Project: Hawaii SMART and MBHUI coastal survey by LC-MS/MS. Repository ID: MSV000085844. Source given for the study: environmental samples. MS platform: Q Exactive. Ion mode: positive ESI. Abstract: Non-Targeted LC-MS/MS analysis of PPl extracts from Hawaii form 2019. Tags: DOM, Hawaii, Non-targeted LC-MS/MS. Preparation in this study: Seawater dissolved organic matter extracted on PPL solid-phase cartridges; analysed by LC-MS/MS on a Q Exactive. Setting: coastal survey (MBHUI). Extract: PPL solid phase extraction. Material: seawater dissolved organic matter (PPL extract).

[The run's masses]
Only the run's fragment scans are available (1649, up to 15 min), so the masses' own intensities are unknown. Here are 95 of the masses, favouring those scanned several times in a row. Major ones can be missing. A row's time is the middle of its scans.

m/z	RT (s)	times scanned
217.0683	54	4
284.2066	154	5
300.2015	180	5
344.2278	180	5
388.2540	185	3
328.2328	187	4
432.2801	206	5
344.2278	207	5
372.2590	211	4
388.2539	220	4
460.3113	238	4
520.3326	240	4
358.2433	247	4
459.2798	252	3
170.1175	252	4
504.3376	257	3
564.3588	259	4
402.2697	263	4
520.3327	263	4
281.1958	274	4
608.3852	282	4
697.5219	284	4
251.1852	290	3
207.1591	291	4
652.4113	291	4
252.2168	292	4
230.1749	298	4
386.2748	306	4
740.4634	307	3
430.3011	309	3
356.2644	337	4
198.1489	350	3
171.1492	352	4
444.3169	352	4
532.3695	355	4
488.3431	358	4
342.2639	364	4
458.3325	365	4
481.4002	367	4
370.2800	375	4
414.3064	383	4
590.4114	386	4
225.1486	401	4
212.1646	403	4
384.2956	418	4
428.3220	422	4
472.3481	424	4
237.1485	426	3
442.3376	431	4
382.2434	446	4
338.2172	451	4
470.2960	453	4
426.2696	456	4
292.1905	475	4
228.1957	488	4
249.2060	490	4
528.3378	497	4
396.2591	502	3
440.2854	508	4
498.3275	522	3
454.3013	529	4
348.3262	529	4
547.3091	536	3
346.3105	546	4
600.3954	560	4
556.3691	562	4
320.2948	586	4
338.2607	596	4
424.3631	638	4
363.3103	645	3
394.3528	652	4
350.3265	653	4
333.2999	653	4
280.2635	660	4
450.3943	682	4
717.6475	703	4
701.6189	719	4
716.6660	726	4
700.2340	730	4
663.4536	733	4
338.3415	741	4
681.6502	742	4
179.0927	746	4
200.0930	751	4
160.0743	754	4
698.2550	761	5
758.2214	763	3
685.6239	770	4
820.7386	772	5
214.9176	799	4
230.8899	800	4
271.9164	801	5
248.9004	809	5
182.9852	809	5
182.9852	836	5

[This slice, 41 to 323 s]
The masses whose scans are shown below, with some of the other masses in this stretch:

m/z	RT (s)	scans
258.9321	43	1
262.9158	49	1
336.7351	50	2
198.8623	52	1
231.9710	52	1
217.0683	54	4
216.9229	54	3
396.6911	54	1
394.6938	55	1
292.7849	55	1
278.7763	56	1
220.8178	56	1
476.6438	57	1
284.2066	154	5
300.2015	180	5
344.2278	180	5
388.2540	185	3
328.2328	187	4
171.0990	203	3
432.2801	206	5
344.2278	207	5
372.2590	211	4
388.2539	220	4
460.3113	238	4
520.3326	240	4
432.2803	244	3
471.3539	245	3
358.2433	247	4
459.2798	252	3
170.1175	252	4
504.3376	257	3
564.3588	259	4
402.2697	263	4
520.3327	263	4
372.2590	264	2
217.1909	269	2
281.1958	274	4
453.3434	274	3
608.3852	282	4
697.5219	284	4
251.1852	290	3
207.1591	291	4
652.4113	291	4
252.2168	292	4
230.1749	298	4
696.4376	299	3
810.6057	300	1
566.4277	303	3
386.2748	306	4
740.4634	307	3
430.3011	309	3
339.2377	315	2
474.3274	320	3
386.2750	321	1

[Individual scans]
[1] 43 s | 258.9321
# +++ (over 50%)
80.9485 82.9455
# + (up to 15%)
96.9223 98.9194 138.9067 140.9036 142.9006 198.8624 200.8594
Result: Likely inorganic or metal-containing ion.

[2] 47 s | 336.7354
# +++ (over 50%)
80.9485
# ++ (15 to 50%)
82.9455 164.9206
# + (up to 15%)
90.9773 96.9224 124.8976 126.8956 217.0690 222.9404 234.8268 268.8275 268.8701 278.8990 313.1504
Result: Likely inorganic or metal-containing ion.

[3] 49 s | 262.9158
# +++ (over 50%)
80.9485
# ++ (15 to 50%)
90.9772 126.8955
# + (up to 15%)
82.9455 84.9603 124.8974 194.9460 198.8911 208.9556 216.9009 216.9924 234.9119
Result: Likely inorganic or metal-containing ion.

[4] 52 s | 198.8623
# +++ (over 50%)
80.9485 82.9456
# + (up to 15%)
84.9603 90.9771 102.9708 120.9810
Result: Likely inorganic or metal-containing ion.

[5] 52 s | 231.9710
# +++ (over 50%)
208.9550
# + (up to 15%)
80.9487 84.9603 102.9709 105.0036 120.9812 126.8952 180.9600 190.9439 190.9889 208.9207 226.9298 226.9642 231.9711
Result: Likely inorganic or metal-containing ion.

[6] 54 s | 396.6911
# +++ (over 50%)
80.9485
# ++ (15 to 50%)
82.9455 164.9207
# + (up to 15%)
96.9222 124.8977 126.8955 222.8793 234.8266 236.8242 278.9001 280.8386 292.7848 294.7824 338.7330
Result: Likely inorganic or metal-containing ion.

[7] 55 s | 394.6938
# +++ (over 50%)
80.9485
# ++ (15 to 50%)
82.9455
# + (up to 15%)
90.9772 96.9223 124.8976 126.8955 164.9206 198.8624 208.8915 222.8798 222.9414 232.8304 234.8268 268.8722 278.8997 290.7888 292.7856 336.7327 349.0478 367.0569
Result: Likely inorganic or metal-containing ion.

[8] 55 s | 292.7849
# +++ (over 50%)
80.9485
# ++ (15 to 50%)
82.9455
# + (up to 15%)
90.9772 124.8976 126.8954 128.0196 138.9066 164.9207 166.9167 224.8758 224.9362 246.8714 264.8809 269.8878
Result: Likely inorganic or metal-containing ion.

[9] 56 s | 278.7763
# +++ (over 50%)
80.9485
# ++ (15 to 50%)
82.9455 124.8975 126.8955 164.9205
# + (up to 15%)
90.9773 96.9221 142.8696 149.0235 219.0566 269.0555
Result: Likely inorganic or metal-containing ion.

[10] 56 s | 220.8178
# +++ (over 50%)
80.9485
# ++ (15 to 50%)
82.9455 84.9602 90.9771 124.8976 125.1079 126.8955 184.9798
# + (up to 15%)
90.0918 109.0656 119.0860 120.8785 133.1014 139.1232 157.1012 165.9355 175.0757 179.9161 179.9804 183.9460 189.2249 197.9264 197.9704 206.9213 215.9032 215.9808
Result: Likely inorganic or metal-containing ion.

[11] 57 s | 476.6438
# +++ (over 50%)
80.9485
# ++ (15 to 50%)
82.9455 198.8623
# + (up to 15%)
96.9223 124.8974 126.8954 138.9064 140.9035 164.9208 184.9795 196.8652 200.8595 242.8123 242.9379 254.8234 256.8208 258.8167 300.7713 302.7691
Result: Likely inorganic or metal-containing ion.

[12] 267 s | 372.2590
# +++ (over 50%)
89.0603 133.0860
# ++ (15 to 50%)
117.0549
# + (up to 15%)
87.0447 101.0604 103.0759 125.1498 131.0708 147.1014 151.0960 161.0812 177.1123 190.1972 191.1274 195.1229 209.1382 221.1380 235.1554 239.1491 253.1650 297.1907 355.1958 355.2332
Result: C16H38NO8+; most likely C16H34O8 as [M+NH4]+. No structure assigned.
Fragment ions:
  87.0447 C4H7O2+
  89.0603 C4H9O2+
  103.0759 C5H11O2+
  117.0549 C5H9O3+
  133.0860 C6H13O3+
  147.1014 C7H15O3+
  177.1123 C8H17O4+
  239.1491 C10H23O6+
  355.2332 C16H35O8+ (NH3 lost)

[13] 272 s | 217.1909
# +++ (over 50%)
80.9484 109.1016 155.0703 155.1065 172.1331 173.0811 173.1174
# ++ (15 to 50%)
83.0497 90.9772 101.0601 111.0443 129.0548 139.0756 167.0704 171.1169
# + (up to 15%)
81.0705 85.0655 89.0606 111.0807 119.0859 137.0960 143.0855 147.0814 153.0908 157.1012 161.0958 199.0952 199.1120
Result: The ion at 109.1016 would be the monomer if this is a proton-bound dimer. Mass differences fit C2H7N to 172.1331. Fragments with one fitting formula: 101.0601 C5H9O2+, 89.0606 C4H9O2+, 85.0655 C5H9O+.

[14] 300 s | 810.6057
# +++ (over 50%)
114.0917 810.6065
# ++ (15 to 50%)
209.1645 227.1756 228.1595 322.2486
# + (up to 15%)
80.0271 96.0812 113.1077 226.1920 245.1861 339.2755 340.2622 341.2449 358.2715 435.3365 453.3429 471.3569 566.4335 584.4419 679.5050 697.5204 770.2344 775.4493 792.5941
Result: C42H80N7O8+; most likely C42H79N7O8 as [M+H]+. No structure assigned.
Structure candidates for C42H79N7O8 [M+H]+, most likely first:
  NCCCCCC(=O)NCCCCCC(=O)NCCCCCC(=O)NCCCCCC(=O)NCCCCCC(=O)NCCCCCC(=O)NCCCCCC(=O)O (in silico), p=17%
  other, p=83%
Fragment ions:
  96.0812 C6H10N+
  113.1077 C6H13N2+
  114.0917 C6H12NO+
  209.1645 C10H19N5+•
  226.1920 C12H24N3O+
  227.1756 C12H23N2O2+
  228.1595 C12H22NO3+
  245.1861 C12H25N2O3+
  322.2486 C16H30N6O+•
  453.3429 C23H49O8+
  810.6065 precursor

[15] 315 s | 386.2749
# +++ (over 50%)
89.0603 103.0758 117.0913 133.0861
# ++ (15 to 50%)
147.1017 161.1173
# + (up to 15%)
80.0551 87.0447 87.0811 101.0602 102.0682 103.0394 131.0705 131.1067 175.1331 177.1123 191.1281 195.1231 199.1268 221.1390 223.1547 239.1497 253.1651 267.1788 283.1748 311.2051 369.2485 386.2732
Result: C17H40NO8+; most likely C17H36O8 as [M+NH4]+. No structure assigned. Likely class: Organooxygen compounds.
Fragment ions:
  87.0447 C4H7O2+
  89.0603 C4H9O2+
  103.0394 C4H7O3+
  103.0758 C5H11O2+
  117.0913 C6H13O2+
  131.1067 C7H15O2+
  133.0861 C6H13O3+
  147.1017 C7H15O3+
  161.1173 C8H17O3+
  177.1123 C8H17O4+
  191.1281 C9H19O4+
  369.2485 C17H37O8+ (NH3 lost)
  386.2732 precursor

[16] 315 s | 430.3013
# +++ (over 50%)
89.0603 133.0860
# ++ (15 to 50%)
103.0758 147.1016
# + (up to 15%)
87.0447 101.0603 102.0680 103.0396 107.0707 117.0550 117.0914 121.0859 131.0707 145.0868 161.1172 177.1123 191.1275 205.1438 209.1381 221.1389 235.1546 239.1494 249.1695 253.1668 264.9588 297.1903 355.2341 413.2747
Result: C19H44NO9+; most likely C19H40O9 as [M+NH4]+. No structure assigned. Likely class: Organooxygen compounds.
Fragment ions:
  87.0447 C4H7O2+
  89.0603 C4H9O2+
  101.0603 C5H9O2+
  103.0396 C4H7O3+
  103.0758 C5H11O2+
  133.0860 C6H13O3+
  147.1016 C7H15O3+
  177.1123 C8H17O4+
  191.1275 C9H19O4+
  413.2747 C19H41O9+ (NH3 lost)

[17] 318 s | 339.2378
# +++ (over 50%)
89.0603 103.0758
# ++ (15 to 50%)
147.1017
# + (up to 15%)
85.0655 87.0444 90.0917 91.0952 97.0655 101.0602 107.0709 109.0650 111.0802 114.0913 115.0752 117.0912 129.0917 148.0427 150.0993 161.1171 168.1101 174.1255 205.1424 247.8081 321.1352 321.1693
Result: C16H35O7+; most likely C16H34O7 as [M+H]+. No structure assigned.
Fragment ions:
  85.0655 C5H9O+
  87.0444 C4H7O2+
  89.0603 C4H9O2+
  101.0602 C5H9O2+
  103.0758 C5H11O2+
  117.0912 C6H13O2+
  147.1017 C7H15O3+
  161.1171 C8H17O3+

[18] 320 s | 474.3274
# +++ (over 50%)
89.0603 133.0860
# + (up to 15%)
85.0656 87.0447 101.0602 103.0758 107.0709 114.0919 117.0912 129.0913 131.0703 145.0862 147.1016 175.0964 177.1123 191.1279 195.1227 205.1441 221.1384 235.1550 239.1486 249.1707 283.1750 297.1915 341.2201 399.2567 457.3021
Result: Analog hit: undecaethylene glycol | OCCOCCOCCOCCOCCOCCOCCOCCOCCOCCOCCO | [M+NH4]+ | delta -46.0055 | -CH2O2. Formula C21H44O10, [M+NH4]+. The scaffold is a hypothesis.
Fragment ions:
  85.0656 C5H9O+
  87.0447 C4H7O2+
  89.0603 C4H9O2+
  129.0913 C7H13O2+
  131.0703 C6H11O3+
  133.0860 C6H13O3+
  175.0964 C8H15O4+
  177.1123 C8H17O4+
  221.1384 C10H21O5+
  457.3021 C21H45O10+ (NH3 lost)

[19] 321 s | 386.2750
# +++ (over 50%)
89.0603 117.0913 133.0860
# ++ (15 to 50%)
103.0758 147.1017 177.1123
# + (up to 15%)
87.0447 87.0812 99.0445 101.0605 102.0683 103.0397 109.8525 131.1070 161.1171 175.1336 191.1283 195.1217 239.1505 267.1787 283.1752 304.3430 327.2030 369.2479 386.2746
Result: C17H40NO8+; most likely C17H36O8 as [M+NH4]+. No structure assigned. Likely class: Organooxygen compounds.
Fragment ions:
  87.0447 C4H7O2+
  87.0812 C5H11O+
  89.0603 C4H9O2+
  101.0605 C5H9O2+
  103.0758 C5H11O2+
  117.0913 C6H13O2+
  131.1070 C7H15O2+
  133.0860 C6H13O3+
  147.1017 C7H15O3+
  161.1171 C8H17O3+
  175.1336 C9H19O3+
  177.1123 C8H17O4+
  327.2030 C14H31O8+ (C3H9N lost)
  386.2746 precursor

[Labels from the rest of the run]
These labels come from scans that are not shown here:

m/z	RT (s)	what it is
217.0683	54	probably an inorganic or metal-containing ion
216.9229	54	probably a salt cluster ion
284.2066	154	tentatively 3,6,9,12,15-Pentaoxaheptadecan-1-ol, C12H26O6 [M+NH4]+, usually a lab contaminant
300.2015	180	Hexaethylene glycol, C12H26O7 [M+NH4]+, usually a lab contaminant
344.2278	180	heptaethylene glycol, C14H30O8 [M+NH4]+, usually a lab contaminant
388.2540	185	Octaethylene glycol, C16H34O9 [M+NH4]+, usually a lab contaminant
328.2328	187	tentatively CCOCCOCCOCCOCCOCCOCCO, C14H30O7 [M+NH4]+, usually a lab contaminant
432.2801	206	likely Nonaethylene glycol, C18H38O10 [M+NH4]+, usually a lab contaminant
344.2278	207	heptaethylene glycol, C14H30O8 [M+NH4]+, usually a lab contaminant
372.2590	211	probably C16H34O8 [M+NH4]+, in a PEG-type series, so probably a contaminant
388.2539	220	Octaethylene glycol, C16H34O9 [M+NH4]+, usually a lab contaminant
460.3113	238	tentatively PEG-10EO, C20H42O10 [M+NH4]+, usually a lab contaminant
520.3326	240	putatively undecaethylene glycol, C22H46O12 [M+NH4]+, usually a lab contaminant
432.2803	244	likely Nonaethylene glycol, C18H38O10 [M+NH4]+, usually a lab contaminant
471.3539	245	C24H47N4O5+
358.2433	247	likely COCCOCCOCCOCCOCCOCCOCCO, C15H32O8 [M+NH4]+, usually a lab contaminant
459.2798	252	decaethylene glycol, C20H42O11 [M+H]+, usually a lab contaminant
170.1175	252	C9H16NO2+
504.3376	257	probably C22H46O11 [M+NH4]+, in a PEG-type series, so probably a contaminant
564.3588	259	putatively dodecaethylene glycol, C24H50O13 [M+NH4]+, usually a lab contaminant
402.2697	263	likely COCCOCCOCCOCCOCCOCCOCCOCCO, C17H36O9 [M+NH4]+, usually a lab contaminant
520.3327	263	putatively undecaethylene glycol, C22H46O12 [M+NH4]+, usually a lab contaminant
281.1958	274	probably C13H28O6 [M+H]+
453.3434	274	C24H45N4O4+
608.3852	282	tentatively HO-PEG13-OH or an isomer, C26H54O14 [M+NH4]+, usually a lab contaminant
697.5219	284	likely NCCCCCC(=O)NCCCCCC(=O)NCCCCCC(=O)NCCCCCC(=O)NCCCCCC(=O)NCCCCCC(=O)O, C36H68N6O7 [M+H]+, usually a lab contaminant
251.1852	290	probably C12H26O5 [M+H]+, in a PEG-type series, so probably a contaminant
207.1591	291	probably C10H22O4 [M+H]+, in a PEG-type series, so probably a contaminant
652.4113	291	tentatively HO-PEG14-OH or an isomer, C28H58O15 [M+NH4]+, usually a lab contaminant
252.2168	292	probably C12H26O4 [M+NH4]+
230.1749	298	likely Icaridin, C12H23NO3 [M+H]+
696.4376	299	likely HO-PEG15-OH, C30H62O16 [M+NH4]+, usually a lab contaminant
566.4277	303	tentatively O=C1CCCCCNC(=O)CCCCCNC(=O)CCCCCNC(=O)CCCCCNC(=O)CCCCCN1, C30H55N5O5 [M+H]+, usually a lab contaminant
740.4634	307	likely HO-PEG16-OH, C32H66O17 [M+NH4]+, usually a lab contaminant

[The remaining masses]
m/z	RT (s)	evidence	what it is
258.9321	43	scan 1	probably an inorganic or metal-containing ion
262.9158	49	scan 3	probably an inorganic or metal-containing ion
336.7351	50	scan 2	probably an inorganic or metal-containing ion
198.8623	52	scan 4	probably an inorganic or metal-containing ion
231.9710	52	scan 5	probably an inorganic or metal-containing ion
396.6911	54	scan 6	probably an inorganic or metal-containing ion
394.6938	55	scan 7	probably an inorganic or metal-containing ion
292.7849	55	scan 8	probably an inorganic or metal-containing ion
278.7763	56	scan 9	probably an inorganic or metal-containing ion
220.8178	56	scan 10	probably an inorganic or metal-containing ion
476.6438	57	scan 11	probably an inorganic or metal-containing ion
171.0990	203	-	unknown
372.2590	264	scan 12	probably C16H34O8 [M+NH4]+, in a PEG-type series, so probably a contaminant
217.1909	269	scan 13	unknown
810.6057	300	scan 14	probably C42H79N7O8 [M+H]+
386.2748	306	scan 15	probably C17H36O8 [M+NH4]+, in a PEG-type series, so probably a contaminant
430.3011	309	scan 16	probably C19H40O9 [M+NH4]+, in a PEG-type series, so probably a contaminant
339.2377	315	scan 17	probably C16H34O7 [M+H]+, in a PEG-type series, so probably a contaminant
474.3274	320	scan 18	probably C21H44O10 [M+NH4]+, in a PEG-type series, so probably a contaminant
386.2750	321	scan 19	probably C17H36O8 [M+NH4]+, in a PEG-type series, so probably a contaminant